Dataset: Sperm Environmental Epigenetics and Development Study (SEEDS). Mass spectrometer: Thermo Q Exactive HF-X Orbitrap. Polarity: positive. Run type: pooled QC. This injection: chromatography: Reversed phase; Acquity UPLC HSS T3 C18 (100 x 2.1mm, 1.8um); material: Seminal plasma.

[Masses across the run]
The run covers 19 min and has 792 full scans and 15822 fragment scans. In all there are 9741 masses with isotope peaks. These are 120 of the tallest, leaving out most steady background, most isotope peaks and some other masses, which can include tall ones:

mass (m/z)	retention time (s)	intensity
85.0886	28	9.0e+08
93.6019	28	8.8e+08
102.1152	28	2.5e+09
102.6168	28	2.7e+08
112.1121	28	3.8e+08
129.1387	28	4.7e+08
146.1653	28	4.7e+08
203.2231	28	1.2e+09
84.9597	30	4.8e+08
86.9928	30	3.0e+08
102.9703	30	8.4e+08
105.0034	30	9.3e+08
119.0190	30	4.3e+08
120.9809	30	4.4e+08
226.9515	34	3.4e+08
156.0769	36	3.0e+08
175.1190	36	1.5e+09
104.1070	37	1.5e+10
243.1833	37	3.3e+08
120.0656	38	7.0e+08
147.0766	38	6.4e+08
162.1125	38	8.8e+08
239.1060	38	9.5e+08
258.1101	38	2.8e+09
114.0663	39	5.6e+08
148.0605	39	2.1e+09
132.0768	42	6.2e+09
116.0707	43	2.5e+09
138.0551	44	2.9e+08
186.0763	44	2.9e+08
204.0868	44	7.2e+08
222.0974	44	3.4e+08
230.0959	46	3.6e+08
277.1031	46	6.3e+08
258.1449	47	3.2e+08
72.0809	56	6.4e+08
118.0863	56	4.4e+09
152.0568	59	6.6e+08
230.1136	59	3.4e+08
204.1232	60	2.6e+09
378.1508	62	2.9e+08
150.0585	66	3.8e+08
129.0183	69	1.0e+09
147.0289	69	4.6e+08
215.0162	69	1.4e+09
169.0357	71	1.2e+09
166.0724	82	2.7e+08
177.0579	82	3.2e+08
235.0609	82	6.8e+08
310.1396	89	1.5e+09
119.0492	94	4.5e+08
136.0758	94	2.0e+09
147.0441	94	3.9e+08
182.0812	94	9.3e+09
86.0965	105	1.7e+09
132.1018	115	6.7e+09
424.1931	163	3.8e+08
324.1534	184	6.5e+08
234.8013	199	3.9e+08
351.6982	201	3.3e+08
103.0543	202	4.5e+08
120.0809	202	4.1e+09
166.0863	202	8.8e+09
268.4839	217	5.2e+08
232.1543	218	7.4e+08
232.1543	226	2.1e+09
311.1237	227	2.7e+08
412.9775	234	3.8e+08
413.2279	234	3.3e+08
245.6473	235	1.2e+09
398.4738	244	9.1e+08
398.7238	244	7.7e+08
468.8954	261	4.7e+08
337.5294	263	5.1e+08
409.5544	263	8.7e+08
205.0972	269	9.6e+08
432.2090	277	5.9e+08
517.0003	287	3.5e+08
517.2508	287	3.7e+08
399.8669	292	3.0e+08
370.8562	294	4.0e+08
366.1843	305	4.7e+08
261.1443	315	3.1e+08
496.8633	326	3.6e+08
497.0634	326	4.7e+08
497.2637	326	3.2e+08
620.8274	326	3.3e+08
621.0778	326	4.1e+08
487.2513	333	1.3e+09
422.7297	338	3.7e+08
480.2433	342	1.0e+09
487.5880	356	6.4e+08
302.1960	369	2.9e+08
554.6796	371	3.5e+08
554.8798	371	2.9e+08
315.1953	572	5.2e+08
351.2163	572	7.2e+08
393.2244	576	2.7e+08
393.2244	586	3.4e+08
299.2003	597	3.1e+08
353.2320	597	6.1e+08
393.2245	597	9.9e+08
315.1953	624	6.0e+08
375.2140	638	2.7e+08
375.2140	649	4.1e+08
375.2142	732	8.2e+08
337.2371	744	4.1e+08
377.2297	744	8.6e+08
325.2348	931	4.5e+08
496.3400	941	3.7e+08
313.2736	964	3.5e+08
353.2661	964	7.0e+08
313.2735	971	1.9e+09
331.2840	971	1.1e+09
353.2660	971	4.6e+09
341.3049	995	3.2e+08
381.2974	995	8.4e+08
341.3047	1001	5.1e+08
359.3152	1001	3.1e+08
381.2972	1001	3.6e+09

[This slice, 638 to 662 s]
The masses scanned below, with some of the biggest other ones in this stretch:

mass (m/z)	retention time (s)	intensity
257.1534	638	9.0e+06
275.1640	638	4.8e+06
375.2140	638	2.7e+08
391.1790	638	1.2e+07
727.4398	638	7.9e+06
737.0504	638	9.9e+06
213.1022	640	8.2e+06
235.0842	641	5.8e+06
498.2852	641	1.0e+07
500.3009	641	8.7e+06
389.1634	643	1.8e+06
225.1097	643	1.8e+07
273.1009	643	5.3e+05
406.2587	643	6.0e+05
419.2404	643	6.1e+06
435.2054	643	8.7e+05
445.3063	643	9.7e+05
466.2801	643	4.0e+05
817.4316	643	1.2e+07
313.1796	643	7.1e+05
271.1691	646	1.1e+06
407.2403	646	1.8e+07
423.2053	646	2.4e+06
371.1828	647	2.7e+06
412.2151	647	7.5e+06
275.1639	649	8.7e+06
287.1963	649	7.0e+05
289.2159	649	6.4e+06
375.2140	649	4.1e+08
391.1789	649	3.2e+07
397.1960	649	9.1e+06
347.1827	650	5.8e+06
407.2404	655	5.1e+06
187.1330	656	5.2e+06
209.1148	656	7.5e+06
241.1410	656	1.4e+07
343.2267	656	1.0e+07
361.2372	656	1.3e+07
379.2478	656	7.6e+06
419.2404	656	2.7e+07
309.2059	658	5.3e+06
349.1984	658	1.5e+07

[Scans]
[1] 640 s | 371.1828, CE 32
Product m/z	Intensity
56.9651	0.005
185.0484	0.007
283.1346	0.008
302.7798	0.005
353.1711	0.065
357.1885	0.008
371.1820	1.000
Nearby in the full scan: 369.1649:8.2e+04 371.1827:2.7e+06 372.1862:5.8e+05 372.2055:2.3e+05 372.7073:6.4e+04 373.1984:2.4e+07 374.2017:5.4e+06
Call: Ion formula probably C20H28NaO5+. A better scan would help confirm this.

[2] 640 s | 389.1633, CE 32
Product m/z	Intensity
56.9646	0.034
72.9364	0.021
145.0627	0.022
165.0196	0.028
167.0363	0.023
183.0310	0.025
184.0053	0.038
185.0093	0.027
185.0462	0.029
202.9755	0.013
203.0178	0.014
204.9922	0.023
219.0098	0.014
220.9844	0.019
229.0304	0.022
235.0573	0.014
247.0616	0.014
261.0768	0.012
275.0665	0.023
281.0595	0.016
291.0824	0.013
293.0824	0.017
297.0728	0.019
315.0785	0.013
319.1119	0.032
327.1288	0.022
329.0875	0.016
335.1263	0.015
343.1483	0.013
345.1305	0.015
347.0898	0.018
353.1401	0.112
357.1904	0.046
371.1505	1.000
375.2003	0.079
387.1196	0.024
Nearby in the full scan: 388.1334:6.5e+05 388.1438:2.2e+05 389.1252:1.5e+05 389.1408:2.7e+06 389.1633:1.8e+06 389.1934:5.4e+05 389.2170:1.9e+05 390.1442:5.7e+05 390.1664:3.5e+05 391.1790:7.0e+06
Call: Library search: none. Tentative formulas, best first: C19H22FN4O4+ 0.20. The spectrum may be mixed.

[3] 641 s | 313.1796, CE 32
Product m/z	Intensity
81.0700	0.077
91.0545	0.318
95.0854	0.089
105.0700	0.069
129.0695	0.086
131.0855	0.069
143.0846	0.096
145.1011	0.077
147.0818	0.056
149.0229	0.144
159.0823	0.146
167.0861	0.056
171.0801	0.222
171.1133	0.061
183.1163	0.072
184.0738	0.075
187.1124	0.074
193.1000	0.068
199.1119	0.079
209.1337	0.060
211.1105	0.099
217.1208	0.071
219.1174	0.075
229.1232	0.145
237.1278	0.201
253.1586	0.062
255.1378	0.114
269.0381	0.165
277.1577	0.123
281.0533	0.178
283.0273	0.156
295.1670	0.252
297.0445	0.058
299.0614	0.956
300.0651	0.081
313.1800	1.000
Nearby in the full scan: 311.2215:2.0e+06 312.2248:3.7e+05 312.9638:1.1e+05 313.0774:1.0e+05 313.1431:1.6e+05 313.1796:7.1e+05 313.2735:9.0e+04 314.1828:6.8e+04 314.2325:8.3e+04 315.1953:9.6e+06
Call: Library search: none. No formula scored well. Neutral losses: 2 H2O to 277.1577. Fragments with one fitting formula: 167.0861 C13H11+, 145.1011 C11H13+, 131.0855 C10H11+, 129.0695 C10H9+, 105.0700 C8H9+, 95.0854 C7H11+, 91.0545 C7H7+, 81.0700 C6H9+. Often a marker: 91.0545 (benzyl or tropylium); isomers are possible.

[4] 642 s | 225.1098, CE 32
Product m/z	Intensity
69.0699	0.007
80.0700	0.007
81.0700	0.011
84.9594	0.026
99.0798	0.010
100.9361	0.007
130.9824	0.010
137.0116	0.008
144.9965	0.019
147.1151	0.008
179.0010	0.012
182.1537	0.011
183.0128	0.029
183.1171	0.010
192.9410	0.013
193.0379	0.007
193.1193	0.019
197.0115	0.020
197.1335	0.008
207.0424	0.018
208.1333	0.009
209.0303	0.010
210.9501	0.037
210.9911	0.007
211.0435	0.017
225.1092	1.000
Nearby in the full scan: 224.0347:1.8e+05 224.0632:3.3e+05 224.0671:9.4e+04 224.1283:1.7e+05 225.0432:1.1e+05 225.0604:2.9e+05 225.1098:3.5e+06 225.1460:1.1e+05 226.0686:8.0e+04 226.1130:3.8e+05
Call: Ion formula probably C10H18NaO4+. This ion alone may not settle the call.

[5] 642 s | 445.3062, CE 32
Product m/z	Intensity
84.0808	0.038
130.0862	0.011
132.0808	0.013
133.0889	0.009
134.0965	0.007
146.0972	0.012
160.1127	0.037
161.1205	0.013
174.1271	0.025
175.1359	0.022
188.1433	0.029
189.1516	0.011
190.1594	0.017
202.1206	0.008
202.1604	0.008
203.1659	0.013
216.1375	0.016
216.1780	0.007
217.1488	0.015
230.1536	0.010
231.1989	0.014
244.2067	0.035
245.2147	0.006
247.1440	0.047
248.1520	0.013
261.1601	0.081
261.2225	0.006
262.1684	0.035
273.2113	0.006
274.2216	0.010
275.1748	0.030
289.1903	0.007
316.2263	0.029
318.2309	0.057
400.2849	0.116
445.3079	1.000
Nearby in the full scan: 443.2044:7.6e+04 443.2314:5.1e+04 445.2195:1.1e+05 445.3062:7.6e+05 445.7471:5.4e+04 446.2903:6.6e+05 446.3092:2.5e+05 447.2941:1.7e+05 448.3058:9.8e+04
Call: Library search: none. Tentative formulas, best first: C26H41N2O4+ 0.79. Top candidate: [M+H]+ of C26H40N2O4. Assuming C26H41N2O4+: assigned ions: 400.2849 C25H38NO3+, 316.2263 C20H30NO2+, 289.1903 C17H25N2O2+, 275.1748 C16H23N2O2+, 261.2225 C18H29O+, 261.1601 C15H21N2O2+, 247.1440 C14H19N2O2+, 244.2067 C17H26N+, 230.1536 C15H20NO+, 216.1375 C14H18NO+, 190.1594 C13H20N+, 188.1433 C13H18N+, 174.1271 C12H16N+, 160.1127 C11H14N+, 146.0972 C10H12N+, 134.0965 C9H12N+, 132.0808 C9H10N+, 130.0862 C6H12NO2+, 84.0808 C5H10N+. Neutral losses: CH3NO to 400.2849.

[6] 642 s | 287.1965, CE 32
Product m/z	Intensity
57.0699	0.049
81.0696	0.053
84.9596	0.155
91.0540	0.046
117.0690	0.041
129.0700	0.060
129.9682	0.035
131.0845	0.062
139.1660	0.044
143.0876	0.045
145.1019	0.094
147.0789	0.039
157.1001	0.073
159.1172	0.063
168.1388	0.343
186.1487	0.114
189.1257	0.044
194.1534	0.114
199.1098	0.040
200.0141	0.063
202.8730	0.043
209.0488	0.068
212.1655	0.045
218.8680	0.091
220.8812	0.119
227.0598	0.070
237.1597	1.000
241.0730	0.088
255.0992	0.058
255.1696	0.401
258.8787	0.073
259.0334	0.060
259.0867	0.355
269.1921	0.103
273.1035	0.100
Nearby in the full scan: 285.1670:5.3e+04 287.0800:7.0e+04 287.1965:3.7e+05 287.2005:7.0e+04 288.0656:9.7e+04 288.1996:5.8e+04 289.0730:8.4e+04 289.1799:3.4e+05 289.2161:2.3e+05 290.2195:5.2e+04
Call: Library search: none. No formula scored well. Neutral losses: CH4O to 255.1696. Fragments with one fitting formula: 168.1388 C10H18NO+, 81.0696 C6H9+.

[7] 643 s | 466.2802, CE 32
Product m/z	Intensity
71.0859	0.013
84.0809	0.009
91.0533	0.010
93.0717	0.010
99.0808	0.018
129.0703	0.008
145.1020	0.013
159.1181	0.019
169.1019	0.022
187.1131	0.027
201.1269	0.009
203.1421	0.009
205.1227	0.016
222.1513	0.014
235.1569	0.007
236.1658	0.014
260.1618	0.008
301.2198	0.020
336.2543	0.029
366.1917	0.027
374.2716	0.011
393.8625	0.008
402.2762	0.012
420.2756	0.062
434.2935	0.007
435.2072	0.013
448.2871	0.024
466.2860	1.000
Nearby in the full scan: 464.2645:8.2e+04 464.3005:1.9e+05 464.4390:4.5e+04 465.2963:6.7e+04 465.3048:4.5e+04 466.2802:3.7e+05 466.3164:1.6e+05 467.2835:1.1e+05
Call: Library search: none. No formula scored well. Neutral losses: CH2O2 to 420.2756. Fragments with one fitting formula: 169.1019 C13H13+, 129.0703 C10H9+, 99.0808 C6H11O+, 84.0809 C5H10N+, 71.0859 C5H11+.

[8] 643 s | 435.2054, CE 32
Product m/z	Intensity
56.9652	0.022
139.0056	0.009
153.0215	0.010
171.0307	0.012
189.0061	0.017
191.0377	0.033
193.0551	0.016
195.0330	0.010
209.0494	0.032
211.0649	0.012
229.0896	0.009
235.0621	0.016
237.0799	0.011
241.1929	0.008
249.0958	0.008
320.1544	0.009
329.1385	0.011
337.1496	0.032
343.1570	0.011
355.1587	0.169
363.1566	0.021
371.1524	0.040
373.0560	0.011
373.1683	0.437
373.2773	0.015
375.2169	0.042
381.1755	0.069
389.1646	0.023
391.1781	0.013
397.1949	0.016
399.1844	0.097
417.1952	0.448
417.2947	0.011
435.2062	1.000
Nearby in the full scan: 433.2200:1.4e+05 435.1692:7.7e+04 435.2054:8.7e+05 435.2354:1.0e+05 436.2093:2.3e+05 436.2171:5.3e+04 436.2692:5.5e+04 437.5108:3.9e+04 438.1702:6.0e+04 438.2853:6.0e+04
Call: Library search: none. Tentative formulas, best first: C21H31N4O4S+ 0.12. Neutral losses: H2O to 417.1952, 2 H2O to 399.1844.

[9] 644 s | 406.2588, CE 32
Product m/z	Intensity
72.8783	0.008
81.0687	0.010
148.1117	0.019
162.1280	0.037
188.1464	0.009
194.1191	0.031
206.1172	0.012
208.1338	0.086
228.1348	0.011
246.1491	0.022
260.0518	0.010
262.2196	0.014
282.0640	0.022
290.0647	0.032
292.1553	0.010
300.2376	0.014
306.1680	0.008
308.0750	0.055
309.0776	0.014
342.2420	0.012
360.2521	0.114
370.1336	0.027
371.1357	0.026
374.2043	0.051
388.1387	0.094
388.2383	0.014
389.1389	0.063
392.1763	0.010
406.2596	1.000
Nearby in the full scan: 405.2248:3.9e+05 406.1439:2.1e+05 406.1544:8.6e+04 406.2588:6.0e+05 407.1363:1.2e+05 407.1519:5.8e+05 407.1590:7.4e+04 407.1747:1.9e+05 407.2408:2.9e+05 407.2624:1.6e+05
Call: The ion is C23H36NO5+. A better scan would help confirm this.

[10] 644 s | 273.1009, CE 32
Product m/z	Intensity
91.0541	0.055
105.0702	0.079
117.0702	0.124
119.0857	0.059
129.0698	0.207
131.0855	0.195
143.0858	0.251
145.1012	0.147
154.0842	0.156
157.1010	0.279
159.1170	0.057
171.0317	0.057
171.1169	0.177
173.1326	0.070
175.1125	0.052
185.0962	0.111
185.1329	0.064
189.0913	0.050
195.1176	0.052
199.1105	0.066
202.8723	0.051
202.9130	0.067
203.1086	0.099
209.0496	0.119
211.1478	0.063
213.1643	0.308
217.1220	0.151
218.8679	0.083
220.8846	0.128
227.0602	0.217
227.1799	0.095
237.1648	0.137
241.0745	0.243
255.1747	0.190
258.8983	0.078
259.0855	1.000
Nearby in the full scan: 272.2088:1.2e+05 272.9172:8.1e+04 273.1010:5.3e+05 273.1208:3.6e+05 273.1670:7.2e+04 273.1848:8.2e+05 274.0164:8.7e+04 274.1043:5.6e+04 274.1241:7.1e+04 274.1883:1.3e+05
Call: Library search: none. No formula scored well. Fragments with one fitting formula: 157.1010 C12H13+, 143.0858 C11H11+, 131.0855 C10H11+, 129.0698 C10H9+, 119.0857 C9H11+, 117.0702 C9H9+, 105.0702 C8H9+, 91.0541 C7H7+. The spectrum may be mixed.

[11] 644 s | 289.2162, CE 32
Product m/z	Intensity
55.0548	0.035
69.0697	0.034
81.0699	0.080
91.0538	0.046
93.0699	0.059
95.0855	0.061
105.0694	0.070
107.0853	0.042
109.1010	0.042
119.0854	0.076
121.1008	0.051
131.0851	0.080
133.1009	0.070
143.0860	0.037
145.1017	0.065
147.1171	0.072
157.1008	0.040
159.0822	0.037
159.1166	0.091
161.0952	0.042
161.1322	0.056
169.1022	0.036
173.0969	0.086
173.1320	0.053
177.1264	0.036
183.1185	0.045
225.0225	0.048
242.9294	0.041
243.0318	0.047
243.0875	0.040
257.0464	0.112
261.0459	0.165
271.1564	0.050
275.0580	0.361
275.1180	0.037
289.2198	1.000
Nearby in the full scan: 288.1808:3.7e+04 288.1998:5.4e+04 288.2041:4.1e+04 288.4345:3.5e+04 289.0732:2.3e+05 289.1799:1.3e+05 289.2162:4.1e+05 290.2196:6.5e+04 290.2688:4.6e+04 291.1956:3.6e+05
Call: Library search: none. No formula scored well. Fragments with one fitting formula: 173.1320 C13H17+, 161.1322 C12H17+, 159.1166 C12H15+, 157.1008 C12H13+, 147.1171 C11H15+, 145.1017 C11H13+, 143.0860 C11H11+, 133.1009 C10H13+, 131.0851 C10H11+, 121.1008 C9H13+, 119.0854 C9H11+, 109.1010 C8H13+, 107.0853 C8H11+, 105.0694 C8H9+, 95.0855 C7H11+, 93.0699 C7H9+, 91.0538 C7H7+, 81.0699 C6H9+, 69.0697 C5H9+, 55.0548 C4H7+.

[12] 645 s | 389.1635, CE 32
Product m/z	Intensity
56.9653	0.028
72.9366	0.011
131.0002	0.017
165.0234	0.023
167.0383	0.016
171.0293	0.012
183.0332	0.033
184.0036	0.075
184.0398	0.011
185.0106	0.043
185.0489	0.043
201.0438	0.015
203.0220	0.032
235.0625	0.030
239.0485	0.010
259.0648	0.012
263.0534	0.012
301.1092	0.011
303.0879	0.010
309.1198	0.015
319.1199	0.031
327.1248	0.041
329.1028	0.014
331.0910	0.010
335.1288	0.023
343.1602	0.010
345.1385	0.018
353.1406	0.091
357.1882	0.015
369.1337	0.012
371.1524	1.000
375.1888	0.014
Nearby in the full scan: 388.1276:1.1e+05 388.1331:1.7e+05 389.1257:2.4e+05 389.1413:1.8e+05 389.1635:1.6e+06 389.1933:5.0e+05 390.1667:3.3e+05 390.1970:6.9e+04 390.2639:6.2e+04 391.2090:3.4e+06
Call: Likely metal adduct ion. Confidence 0.52.

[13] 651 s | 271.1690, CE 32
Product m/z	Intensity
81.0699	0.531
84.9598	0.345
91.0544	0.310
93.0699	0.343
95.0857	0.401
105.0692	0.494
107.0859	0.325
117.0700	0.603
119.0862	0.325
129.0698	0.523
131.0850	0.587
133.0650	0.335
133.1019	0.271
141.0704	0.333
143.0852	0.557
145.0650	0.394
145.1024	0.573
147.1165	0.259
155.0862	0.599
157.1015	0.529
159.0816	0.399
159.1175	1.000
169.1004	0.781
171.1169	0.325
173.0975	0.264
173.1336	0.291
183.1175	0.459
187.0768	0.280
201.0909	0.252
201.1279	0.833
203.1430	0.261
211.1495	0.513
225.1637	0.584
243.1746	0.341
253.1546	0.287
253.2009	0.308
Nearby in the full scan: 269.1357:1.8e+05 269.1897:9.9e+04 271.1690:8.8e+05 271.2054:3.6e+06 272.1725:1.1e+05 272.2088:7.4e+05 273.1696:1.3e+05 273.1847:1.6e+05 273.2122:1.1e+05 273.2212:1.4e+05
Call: The ion is C18H23O2+. May be an in-source fragment. Confidence 0.95.
Fragment ions: 81.0699 C6H9+ (loss of C12H14O2); 91.0544 C7H7+ (loss of C11H16O2); 93.0699 C7H9+ (loss of C11H14O2); 95.0857 C7H11+ (loss of C11H12O2); 105.0692 C8H9+ (loss of C10H14O2); 107.0859 C8H11+ (loss of C10H12O2); 117.0700 C9H9+ (loss of C9H14O2); 119.0862 C9H11+ (loss of C9H12O2); 129.0698 C10H9+ (loss of C8H14O2); 131.0850 C10H11+ (loss of C8H12O2); 133.0650 C9H9O+ (loss of C9H14O); 133.1019 C10H13+ (loss of C8H10O2); 141.0704 C11H9+ (loss of C7H14O2); 143.0852 C11H11+ (loss of C7H12O2); 145.0650 C10H9O+ (loss of C8H14O); 147.1165 C11H15+ (loss of C7H8O2); 155.0862 C12H11+ (loss of C6H12O2); 157.1015 C12H13+ (loss of C6H10O2); 159.1175 C12H15+ (loss of C6H8O2); 169.1004 C13H13+ (loss of C5H10O2); 171.1169 C13H15+ (loss of C5H8O2); 173.1336 C13H17+ (loss of C5H6O2); 183.1175 C14H15+ (loss of C4H8O2); 201.0909 C13H13O2+ (loss of C5H10); 201.1279 C14H17O+ (loss of C4H6O); 203.1430 C14H19O+ (loss of C4H4O); 225.1637 C17H21+ (loss of CH2O2); 243.1746 C17H23O+ (loss of CO)

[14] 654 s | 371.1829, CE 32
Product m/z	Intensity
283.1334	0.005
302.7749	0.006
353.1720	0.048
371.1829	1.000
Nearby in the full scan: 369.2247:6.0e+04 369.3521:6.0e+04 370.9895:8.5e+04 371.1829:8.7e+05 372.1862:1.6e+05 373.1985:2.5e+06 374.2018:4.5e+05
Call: The ion is C20H28NaO5+. Confidence 0.93.
Fragment ions: 283.1334 C18H19O3+; 353.1720 C20H26NaO4+ (loss of H2O); 371.1829 C20H28NaO5+ (precursor)

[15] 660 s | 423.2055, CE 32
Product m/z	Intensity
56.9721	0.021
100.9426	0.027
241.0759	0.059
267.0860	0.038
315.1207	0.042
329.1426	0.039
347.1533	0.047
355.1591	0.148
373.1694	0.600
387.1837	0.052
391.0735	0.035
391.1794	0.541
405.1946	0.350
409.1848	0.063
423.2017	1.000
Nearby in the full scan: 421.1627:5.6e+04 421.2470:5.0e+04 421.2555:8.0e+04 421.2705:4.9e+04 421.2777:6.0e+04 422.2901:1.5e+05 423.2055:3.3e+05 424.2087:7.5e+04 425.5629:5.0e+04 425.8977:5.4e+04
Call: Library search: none. Tentative formulas, best first: C19H37O6P2+ 0.67. Top candidate: [M+H]+ of C19H36O6P2. Assuming C19H37O6P2+: fragments: 405.1946 C19H35O5P2+, 391.1794 C18H33O5P2+, 387.1837 C19H33O4P2+, 373.1694 C18H31O4P2+, 355.1591 C18H29O3P2+, 347.1533 C16H29O4P2+, 329.1426 C16H27O3P2+, 241.0759 C8H19O4P2+. Neutral losses: H2O to 405.1946, CH4O to 391.1794.

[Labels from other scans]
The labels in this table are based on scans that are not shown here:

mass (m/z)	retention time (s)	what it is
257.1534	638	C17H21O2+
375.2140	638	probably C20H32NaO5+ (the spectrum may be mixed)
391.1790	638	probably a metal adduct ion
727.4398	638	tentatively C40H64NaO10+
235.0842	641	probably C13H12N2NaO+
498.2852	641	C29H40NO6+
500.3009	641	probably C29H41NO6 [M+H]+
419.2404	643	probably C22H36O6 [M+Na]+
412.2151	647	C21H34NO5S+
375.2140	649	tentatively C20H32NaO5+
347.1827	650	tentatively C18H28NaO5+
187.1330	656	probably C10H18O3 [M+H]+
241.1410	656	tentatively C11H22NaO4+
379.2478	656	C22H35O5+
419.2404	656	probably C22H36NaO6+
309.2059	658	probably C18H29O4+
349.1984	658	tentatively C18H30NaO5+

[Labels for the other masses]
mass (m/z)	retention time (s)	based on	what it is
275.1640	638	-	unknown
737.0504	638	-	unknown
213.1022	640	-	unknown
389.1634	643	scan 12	probably a metal adduct ion
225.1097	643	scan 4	tentatively C10H18NaO4+
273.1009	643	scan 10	unknown
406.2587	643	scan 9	probably C23H36NO5+
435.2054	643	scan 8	unknown
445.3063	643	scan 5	unknown
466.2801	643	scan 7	unknown
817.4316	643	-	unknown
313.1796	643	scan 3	unknown
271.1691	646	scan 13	C18H23O2+
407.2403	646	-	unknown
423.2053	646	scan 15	unknown
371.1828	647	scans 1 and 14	tentatively C20H28NaO5+
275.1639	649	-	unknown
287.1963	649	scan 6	unknown
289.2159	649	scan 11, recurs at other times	unknown (perhaps background, or a peak's tail)
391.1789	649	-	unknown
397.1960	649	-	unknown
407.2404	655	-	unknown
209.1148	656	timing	probably [M+Na]+ of the molecule that gives 187.1330 (C10H18O3)
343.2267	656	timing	probably [M+H-2H2O]+ of the molecule that gives 379.2478 (C22H34O5)
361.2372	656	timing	probably [M+H-H2O]+ of the molecule that gives 379.2478 (C22H34O5)

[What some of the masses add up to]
- At 656 s, 2 masses probably come from one molecule, C10H18O3: 187.1330 [M+H]+ and 209.1148 [M+Na]+.
- At 656 s, 3 masses probably come from one molecule, C22H34O5: 379.2478 [M+H]+, 361.2372 [M+H-H2O]+ and 343.2267 [M+H-2H2O]+.